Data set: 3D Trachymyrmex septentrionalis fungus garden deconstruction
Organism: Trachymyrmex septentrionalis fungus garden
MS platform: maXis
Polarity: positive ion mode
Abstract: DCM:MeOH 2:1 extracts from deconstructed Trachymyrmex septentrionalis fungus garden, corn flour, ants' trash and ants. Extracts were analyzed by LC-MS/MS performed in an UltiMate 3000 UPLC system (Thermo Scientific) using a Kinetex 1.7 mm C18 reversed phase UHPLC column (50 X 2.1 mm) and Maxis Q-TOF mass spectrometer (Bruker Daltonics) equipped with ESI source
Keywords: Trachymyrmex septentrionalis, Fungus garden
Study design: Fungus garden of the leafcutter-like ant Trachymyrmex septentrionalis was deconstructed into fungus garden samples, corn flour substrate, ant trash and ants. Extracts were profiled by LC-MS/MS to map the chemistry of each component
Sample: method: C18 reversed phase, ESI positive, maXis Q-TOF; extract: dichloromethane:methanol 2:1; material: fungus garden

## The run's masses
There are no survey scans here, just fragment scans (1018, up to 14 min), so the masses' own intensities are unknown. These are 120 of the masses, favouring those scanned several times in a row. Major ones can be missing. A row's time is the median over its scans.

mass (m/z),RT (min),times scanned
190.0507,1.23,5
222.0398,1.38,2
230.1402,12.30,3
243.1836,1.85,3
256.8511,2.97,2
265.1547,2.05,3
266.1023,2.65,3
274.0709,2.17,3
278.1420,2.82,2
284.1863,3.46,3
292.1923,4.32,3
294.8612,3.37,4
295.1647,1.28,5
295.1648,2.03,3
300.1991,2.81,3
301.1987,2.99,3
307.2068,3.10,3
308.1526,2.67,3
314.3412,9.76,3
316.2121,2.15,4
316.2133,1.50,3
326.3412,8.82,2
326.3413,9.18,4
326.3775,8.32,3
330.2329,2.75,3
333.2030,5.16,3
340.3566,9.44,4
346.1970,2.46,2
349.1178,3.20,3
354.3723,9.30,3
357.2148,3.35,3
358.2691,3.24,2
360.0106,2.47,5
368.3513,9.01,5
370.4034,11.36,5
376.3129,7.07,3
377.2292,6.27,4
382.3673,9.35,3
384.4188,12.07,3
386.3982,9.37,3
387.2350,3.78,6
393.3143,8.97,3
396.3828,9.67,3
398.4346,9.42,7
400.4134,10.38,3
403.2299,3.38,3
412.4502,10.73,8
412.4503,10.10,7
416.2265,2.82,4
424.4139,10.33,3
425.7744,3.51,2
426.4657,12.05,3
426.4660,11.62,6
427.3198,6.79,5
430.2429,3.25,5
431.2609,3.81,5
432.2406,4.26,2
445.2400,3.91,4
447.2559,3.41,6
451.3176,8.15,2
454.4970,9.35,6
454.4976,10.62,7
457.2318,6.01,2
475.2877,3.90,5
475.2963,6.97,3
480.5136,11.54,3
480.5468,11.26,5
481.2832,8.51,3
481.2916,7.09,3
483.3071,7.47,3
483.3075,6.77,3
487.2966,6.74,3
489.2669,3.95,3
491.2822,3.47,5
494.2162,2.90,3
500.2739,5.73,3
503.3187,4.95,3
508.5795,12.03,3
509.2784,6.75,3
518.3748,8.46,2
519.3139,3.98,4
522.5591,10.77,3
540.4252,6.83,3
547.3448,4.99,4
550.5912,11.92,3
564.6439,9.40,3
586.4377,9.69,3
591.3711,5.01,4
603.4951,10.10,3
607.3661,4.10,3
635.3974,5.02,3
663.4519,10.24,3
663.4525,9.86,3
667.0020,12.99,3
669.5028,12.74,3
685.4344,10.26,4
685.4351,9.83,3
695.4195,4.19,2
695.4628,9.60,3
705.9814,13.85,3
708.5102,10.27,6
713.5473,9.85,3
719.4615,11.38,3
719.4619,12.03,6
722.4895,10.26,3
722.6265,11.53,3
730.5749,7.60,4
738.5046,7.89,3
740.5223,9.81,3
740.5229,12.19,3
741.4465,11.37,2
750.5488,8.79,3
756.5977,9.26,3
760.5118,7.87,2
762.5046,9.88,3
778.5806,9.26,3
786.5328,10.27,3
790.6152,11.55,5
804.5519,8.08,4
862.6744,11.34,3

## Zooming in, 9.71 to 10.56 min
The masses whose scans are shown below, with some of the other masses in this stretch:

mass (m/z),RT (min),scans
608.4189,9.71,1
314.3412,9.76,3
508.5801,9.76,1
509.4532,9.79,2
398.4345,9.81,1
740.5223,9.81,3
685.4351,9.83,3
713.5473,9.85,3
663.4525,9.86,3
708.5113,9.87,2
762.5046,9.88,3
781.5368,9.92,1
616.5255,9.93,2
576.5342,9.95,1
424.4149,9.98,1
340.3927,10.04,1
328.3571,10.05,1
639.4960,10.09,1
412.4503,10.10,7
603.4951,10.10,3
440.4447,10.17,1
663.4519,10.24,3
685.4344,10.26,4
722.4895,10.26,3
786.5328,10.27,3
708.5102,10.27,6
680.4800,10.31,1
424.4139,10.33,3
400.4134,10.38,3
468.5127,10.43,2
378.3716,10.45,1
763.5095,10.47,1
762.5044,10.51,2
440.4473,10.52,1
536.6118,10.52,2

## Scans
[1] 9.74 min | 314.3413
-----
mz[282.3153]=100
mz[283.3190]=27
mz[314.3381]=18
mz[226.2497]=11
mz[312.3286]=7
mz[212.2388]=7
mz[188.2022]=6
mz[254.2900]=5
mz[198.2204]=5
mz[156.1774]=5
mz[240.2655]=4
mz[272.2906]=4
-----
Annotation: Ion formula probably C20H44NO+. A better scan would help confirm this. (p = 0.80).
Annotated peaks:
m/z 282.3153 C19H40N+ loss of CH4O
m/z 212.2388 C14H30N+
m/z 188.2022 C11H26NO+

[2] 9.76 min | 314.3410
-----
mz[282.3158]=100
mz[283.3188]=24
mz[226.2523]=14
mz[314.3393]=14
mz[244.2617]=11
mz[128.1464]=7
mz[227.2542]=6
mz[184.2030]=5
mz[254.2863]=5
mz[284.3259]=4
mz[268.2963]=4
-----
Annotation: Ion formula probably C20H44NO+. A better scan would help confirm this. (p = 0.80).
Annotated peaks:
m/z 314.3393 C20H44NO+ (precursor)
m/z 282.3158 C19H40N+ loss of CH4O
m/z 254.2863 C17H36N+ loss of C3H8O
m/z 226.2523 C15H32N+ loss of C5H12O

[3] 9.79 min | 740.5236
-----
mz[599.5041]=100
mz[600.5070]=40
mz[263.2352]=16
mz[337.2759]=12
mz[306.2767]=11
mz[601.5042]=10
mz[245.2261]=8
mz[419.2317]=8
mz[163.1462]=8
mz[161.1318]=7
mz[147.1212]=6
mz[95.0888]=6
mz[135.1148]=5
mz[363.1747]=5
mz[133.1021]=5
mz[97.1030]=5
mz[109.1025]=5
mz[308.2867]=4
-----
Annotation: Lipid: PE 36:4 (C41H74NO8P, [M+H]+). Only the total of carbons and double bonds is known.
Annotated peaks:
m/z 599.5041 C39H67O4+
m/z 337.2759 C21H37O3+
m/z 245.2261 C18H29+
m/z 133.1021 C10H13+
m/z 109.1025 C8H13+

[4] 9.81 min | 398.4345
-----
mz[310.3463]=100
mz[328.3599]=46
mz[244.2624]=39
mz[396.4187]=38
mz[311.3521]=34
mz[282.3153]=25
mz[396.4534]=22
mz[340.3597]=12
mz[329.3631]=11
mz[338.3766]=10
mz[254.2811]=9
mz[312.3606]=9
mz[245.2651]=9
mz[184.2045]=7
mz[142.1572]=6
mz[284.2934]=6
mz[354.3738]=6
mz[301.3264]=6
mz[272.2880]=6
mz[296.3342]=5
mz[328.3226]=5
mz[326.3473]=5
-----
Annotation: Ion formula probably C26H56NO+. A better scan would help confirm this. (p = 0.87).
Annotated peaks:
m/z 354.3738 C23H48NO+ loss of C3H8
m/z 340.3597 C22H46NO+ loss of C4H10
m/z 328.3599 C21H46NO+ loss of C5H10
m/z 310.3463 C21H44N+ loss of C5H12O
m/z 296.3342 C20H42N+
m/z 282.3153 C19H40N+

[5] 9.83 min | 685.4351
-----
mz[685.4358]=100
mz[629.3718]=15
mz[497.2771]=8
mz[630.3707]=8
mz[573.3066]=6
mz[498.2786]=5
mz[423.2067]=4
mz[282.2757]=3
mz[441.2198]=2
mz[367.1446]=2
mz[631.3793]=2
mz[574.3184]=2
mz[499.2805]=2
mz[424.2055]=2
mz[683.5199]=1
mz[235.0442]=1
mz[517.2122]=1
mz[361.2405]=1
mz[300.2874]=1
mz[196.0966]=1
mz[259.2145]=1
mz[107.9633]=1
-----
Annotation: Ion formula probably C42H63NaO4P+. This ion alone may not settle the call.

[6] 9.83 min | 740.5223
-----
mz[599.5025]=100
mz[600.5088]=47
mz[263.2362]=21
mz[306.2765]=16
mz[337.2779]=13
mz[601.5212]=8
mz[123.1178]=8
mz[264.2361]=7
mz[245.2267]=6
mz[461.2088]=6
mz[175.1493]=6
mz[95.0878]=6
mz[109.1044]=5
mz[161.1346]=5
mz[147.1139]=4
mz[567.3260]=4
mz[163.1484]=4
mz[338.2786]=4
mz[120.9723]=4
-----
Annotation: [M+H]+ of PE 36:4, C41H74NO8P (rule-based lipid annotation). Only the total of carbons and double bonds is known.
Annotated peaks:
m/z 601.5212 C39H69O4+
m/z 599.5025 C39H67O4+
m/z 337.2779 C24H35N+•
m/z 263.2362 C18H31O+
m/z 245.2267 C18H29+
m/z 175.1493 C13H19+
m/z 163.1484 C12H19+
m/z 123.1178 C9H15+

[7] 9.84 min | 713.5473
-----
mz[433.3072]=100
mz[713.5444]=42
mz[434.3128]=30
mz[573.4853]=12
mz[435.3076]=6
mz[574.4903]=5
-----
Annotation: Ion formula probably C41H78O7P+. This ion alone may not settle the call. (p = 0.55).
Annotated peaks:
m/z 713.5444 C41H78O7P+ (precursor)
m/z 433.3072 C23H46O5P+

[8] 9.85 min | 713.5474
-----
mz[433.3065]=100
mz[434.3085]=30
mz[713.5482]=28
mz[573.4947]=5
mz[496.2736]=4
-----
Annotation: Ion formula probably C46H74NaO4+. (p = 0.63). Class: Steroids and steroid derivatives.
Annotated peaks:
m/z 713.5482 C46H74NaO4+ (precursor)
m/z 433.3065 C28H42NaO2+

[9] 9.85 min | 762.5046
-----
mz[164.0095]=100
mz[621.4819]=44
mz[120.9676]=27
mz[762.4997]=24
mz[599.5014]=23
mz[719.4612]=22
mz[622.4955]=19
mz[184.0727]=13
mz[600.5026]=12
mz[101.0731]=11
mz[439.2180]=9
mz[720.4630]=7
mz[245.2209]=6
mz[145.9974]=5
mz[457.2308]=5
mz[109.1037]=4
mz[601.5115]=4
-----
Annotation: Appears at about the same time as scan 3, and together they fit one molecule, C41H74NO8P, as [M+H]+ there and [M+Na]+ here. That would make the ion C41H74NNaO8P+.
Annotated peaks:
m/z 762.4997 C41H74NNaO8P+ (precursor)
m/z 719.4612 C39H69NaO8P+ loss of C2H5N
m/z 600.5026 C38H66NO4+
m/z 164.0095 C2H8NNaO4P+
m/z 145.9974 C2H6NNaO3P+

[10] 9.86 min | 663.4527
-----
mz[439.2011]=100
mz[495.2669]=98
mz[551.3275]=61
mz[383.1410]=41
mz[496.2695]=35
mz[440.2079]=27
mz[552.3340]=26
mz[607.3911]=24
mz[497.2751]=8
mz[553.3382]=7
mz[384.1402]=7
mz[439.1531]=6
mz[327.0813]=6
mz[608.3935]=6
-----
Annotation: [M+H]+ of Tris(2,4-di-tert-butylphenyl)phosphate (C42H63O4P); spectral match. CC(C)(C)c1ccc(OP(=O)(Oc2ccc(C(C)(C)C)cc2C(C)(C)C)Oc2ccc(C(C)(C)C)cc2C(C)(C)C)c(C(C)(C)C)c1.
Annotated peaks:
m/z 607.3911 C38H56O4P+ loss of C4H8
m/z 551.3275 C34H48O4P+
m/z 495.2669 C30H40O4P+
m/z 383.1410 C22H24O4P+

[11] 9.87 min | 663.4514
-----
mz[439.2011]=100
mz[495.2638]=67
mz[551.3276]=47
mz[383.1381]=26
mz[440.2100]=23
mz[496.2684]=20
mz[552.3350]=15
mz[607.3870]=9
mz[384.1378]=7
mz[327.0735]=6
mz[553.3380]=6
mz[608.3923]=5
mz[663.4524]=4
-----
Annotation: The ion is C42H64O4P+. A better scan would help confirm this.

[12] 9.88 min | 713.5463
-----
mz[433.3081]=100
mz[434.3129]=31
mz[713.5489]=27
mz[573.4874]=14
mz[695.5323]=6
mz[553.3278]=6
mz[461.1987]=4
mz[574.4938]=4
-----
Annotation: Ion formula probably C46H74NaO4+. (p = 0.63).
Annotated peaks:
m/z 713.5489 C46H74NaO4+ (precursor)
m/z 433.3081 C28H42NaO2+

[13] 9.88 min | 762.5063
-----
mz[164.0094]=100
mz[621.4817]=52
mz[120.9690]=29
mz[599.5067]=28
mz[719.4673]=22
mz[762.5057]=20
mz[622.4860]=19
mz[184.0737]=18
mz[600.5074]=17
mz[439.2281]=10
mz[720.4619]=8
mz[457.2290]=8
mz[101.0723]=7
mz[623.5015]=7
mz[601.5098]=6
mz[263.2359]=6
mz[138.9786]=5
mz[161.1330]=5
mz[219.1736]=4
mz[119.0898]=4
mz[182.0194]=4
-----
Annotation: Comes out with scan 3, and together they fit one molecule, C41H74NO8P, as [M+H]+ there and [M+Na]+ here. The ion is then C41H74NNaO8P+.
Annotated peaks:
m/z 762.5057 C41H74NNaO8P+ (precursor)
m/z 720.4619 C38H68NNaO8P+ loss of C3H6
m/z 719.4673 C39H69NaO8P+ loss of C2H5N
m/z 439.2281 C23H36O6P+
m/z 263.2359 C16H32NaO+
m/z 182.0194 C2H10NNaO5P+
m/z 164.0094 C2H8NNaO4P+
m/z 161.1330 C12H17+
m/z 138.9786 C2H4O5P+
m/z 120.9690 C2H2O4P+

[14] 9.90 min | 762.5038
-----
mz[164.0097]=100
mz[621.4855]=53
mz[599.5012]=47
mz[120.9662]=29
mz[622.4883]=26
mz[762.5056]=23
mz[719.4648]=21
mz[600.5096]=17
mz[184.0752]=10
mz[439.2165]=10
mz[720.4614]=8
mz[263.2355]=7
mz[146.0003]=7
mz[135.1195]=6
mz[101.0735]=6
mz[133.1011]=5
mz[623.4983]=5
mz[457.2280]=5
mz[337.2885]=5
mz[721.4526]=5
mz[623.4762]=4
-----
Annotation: Appears at about the same time as scan 3, and together they fit one molecule, C41H74NO8P, as [M+H]+ there and [M+Na]+ here. So this ion is probably C41H74NNaO8P+.
Annotated peaks:
m/z 762.5056 C41H74NNaO8P+ (precursor)
m/z 720.4614 C38H68NNaO8P+ loss of C3H6
m/z 719.4648 C39H69NaO8P+ loss of C2H5N
m/z 621.4855 C39H66NaO4+
m/z 263.2355 C16H32NaO+
m/z 164.0097 C2H8NNaO4P+
m/z 146.0003 C4H5NO3P+
m/z 133.1011 C10H13+

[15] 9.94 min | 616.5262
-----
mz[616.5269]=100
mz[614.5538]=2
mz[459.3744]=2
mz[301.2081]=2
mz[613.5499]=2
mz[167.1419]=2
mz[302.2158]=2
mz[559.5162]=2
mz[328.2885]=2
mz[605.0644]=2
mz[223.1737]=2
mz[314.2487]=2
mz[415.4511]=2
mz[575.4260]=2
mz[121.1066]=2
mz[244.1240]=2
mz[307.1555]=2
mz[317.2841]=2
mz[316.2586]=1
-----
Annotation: Ion formula probably C37H71NNaO4+. This ion alone may not settle the call.

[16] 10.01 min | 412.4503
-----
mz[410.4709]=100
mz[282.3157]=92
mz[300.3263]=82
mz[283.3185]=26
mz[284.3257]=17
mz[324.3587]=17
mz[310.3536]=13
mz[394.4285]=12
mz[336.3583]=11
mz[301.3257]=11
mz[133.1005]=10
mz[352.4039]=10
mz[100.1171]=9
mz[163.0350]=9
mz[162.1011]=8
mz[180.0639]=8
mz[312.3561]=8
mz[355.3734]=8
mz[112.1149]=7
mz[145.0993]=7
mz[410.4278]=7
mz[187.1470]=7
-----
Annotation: Ion formula probably C27H58NO+.

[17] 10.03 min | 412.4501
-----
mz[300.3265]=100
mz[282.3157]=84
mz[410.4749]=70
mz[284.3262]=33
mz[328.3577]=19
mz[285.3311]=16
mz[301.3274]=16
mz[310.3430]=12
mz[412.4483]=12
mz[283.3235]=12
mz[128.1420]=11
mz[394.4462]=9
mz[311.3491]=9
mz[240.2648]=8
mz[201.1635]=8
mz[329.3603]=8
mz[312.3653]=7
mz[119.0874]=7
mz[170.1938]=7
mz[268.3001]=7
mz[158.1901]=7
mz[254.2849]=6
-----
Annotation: Ion formula probably C27H58NO+. A better scan would help confirm this. (p = 0.76).
Annotated peaks:
m/z 412.4483 C27H58NO+ (precursor)
m/z 328.3577 C21H46NO+ loss of C6H12
m/z 312.3653 C21H46N+
m/z 300.3265 C19H42NO+
m/z 282.3157 C19H40N+
m/z 268.3001 C18H38N+
m/z 254.2849 C17H36N+
m/z 158.1901 C10H24N+

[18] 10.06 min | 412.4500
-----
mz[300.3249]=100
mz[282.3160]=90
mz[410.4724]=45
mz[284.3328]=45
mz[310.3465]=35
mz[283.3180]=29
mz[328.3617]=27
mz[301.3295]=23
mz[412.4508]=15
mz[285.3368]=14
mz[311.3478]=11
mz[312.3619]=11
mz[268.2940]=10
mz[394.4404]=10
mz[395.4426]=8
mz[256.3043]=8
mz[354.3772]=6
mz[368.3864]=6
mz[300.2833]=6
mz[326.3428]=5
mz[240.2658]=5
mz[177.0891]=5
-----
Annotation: Ion formula probably C27H58NO+. A better scan would help confirm this.

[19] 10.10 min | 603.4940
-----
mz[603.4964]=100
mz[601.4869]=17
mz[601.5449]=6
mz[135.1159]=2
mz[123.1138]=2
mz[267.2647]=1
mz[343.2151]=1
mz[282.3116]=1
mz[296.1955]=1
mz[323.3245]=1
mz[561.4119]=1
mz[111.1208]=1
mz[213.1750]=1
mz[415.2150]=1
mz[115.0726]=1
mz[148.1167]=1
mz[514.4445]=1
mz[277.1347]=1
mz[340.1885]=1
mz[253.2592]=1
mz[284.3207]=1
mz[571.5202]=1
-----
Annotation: Ion formula probably C38H67O5+. A better scan would help confirm this.

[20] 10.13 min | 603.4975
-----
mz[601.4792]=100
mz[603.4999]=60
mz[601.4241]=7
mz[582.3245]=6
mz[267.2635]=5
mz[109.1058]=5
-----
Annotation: Ion formula probably C38H67O5+. A better scan would help confirm this.

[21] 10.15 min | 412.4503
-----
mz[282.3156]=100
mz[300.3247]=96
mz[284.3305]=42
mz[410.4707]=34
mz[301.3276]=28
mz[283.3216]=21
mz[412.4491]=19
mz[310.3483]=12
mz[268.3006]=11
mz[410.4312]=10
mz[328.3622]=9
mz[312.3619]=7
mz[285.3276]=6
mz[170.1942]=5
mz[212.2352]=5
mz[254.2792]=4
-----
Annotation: Ion formula probably C27H58NO+. A better scan would help confirm this.

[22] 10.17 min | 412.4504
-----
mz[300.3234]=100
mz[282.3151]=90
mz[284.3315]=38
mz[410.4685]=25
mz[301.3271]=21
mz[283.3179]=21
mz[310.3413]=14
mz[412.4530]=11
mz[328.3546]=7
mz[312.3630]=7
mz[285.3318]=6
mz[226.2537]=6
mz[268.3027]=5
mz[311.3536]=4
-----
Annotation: Ion formula probably C27H58NO+. A better scan would help confirm this.

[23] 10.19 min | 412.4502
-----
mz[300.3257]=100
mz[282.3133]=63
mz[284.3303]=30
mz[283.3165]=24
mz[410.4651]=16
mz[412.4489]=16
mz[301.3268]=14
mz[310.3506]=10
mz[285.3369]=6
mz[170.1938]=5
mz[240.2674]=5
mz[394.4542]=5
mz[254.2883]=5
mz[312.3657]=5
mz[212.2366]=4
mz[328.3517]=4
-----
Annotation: Ion formula probably C27H58NO+. A better scan would help confirm this. (p = 0.74).
Annotated peaks:
m/z 412.4489 C27H58NO+ (precursor)
m/z 312.3657 C21H46N+
m/z 300.3257 C19H42NO+
m/z 284.3303 C19H42N+
m/z 212.2366 C14H30N+

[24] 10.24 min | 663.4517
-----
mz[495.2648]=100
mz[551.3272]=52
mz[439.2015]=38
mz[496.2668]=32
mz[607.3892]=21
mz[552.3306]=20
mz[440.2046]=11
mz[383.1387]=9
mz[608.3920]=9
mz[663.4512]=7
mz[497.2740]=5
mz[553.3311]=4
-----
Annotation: Level 2: Tris(2,4-di-tert-butylphenyl)phosphate | C42H63O4P | [M+H]+ | CC(C)(C)c1ccc(OP(=O)(Oc2ccc(C(C)(C)C)cc2C(C)(C)C)Oc2ccc(C(C)(C)C)cc2C(C)(C)C)c(C(C)(C)C)c1 Regioisomers cannot be ruled out by MS2.
Annotated peaks:
m/z 663.4512 C42H64O4P+ (precursor)
m/z 607.3892 C38H56O4P+ loss of C4H8
m/z 551.3272 C34H48O4P+
m/z 495.2648 C30H40O4P+

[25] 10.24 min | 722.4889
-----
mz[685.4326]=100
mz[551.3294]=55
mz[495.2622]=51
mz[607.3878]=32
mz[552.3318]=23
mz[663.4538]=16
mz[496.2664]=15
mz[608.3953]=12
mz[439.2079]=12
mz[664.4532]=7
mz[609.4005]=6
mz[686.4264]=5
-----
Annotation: Unassigned.

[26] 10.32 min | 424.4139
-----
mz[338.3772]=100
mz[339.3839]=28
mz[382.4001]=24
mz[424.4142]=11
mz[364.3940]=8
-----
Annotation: The ion is C27H54NO2+. A better scan would help confirm this. (p = 0.96).
Annotated peaks:
m/z 424.4142 C27H54NO2+ (precursor)
m/z 364.3940 C25H50N+ loss of C2H4O2
m/z 338.3772 C23H48N+ loss of C4H6O2

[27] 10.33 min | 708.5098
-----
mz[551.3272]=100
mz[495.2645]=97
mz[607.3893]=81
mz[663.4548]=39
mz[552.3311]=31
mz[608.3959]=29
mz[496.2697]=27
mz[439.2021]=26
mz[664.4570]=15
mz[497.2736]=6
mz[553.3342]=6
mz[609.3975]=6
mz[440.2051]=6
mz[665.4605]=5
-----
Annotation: Neutral losses: C2H7N to 663.4548. Tentative formulas, best first: C37H76NO7P2+ 0.22.

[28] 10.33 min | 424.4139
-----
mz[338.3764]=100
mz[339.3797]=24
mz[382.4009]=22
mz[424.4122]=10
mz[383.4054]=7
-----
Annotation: The ion is C27H54NO2+. A better scan would help confirm this.

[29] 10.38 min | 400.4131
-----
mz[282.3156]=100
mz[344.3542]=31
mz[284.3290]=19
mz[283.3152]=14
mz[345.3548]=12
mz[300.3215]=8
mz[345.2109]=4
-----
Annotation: Ion formula probably C25H54NO2+. A better scan would help confirm this. (p = 0.75).
Annotated peaks:
m/z 344.3542 C21H46NO2+ loss of C4H8
m/z 282.3156 C19H40N+

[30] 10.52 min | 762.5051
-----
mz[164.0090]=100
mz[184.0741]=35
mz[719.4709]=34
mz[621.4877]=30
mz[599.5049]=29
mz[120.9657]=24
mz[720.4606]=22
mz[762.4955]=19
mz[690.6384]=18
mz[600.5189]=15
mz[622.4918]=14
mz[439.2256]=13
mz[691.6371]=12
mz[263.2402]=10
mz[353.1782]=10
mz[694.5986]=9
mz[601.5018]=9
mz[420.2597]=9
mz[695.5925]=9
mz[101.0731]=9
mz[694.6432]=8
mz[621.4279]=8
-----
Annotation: The ion is C41H74NNaO8P+. (p = 0.95). Class: Glycerophospholipids.
Annotated peaks:
m/z 720.4606 C38H68NNaO8P+ loss of C3H6
m/z 164.0090 C2H8NNaO4P+

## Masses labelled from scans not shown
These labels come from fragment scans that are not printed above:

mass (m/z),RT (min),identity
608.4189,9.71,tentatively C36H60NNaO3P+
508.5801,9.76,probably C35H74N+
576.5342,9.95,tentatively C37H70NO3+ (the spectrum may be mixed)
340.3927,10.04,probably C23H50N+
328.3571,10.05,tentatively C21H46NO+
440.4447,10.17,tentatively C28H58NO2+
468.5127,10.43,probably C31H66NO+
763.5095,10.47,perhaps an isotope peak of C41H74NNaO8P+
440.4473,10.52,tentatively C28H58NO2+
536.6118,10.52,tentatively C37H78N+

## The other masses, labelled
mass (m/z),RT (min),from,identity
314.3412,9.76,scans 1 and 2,tentatively C20H44NO+
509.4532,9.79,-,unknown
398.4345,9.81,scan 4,tentatively C26H56NO+
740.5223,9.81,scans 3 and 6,"PE 36:4, C41H74NO8P [M+H]+"
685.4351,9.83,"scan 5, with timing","probably [M+Na]+ of the molecule that gives 663.4525 (putatively Tris(2,4-di-tert-butylphenyl)phosphate), usually a lab contaminant"
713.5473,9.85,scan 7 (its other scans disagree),tentatively C41H78O7P+
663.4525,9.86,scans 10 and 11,"putatively Tris(2,4-di-tert-butylphenyl)phosphate, C42H63O4P [M+H]+, usually a lab contaminant"
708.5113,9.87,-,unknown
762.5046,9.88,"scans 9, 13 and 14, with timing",probably [M+Na]+ of the molecule that gives 740.5223 (PE 36:4)
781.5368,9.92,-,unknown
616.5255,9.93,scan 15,tentatively C37H71NNaO4+
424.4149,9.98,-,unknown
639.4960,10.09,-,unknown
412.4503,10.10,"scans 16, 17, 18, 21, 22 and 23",tentatively C27H58NO+
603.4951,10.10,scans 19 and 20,tentatively C38H67O5+
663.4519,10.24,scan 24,"putatively Tris(2,4-di-tert-butylphenyl)phosphate, C42H63O4P [M+H]+, usually a lab contaminant"
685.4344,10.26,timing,"probably [M+Na]+ of the molecule that gives 663.4519 (putatively Tris(2,4-di-tert-butylphenyl)phosphate), usually a lab contaminant"
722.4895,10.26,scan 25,unknown
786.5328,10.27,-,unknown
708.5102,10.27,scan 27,unknown
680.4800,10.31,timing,"probably [M+NH4]+ of the molecule that gives 663.4519 (putatively Tris(2,4-di-tert-butylphenyl)phosphate), usually a lab contaminant"
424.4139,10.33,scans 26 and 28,probably C27H54NO2+
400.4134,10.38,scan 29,tentatively C25H54NO2+
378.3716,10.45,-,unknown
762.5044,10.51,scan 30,C41H74NNaO8P+

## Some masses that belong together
- At 9.81 min, 2 masses probably come from one molecule, PE 36:4 (C41H74NO8P): 740.5223 [M+H]+ and 762.5046 [M+Na]+.
- At 9.86 min, 2 masses probably come from one molecule, putatively Tris(2,4-di-tert-butylphenyl)phosphate (C42H63O4P), usually a lab contaminant: 663.4525 [M+H]+ and 685.4351 [M+Na]+.
- At 10.24 min, 3 masses probably come from one molecule, putatively Tris(2,4-di-tert-butylphenyl)phosphate (C42H63O4P), usually a lab contaminant: 663.4519 [M+H]+, 685.4344 [M+Na]+ and 680.4800 [M+NH4]+.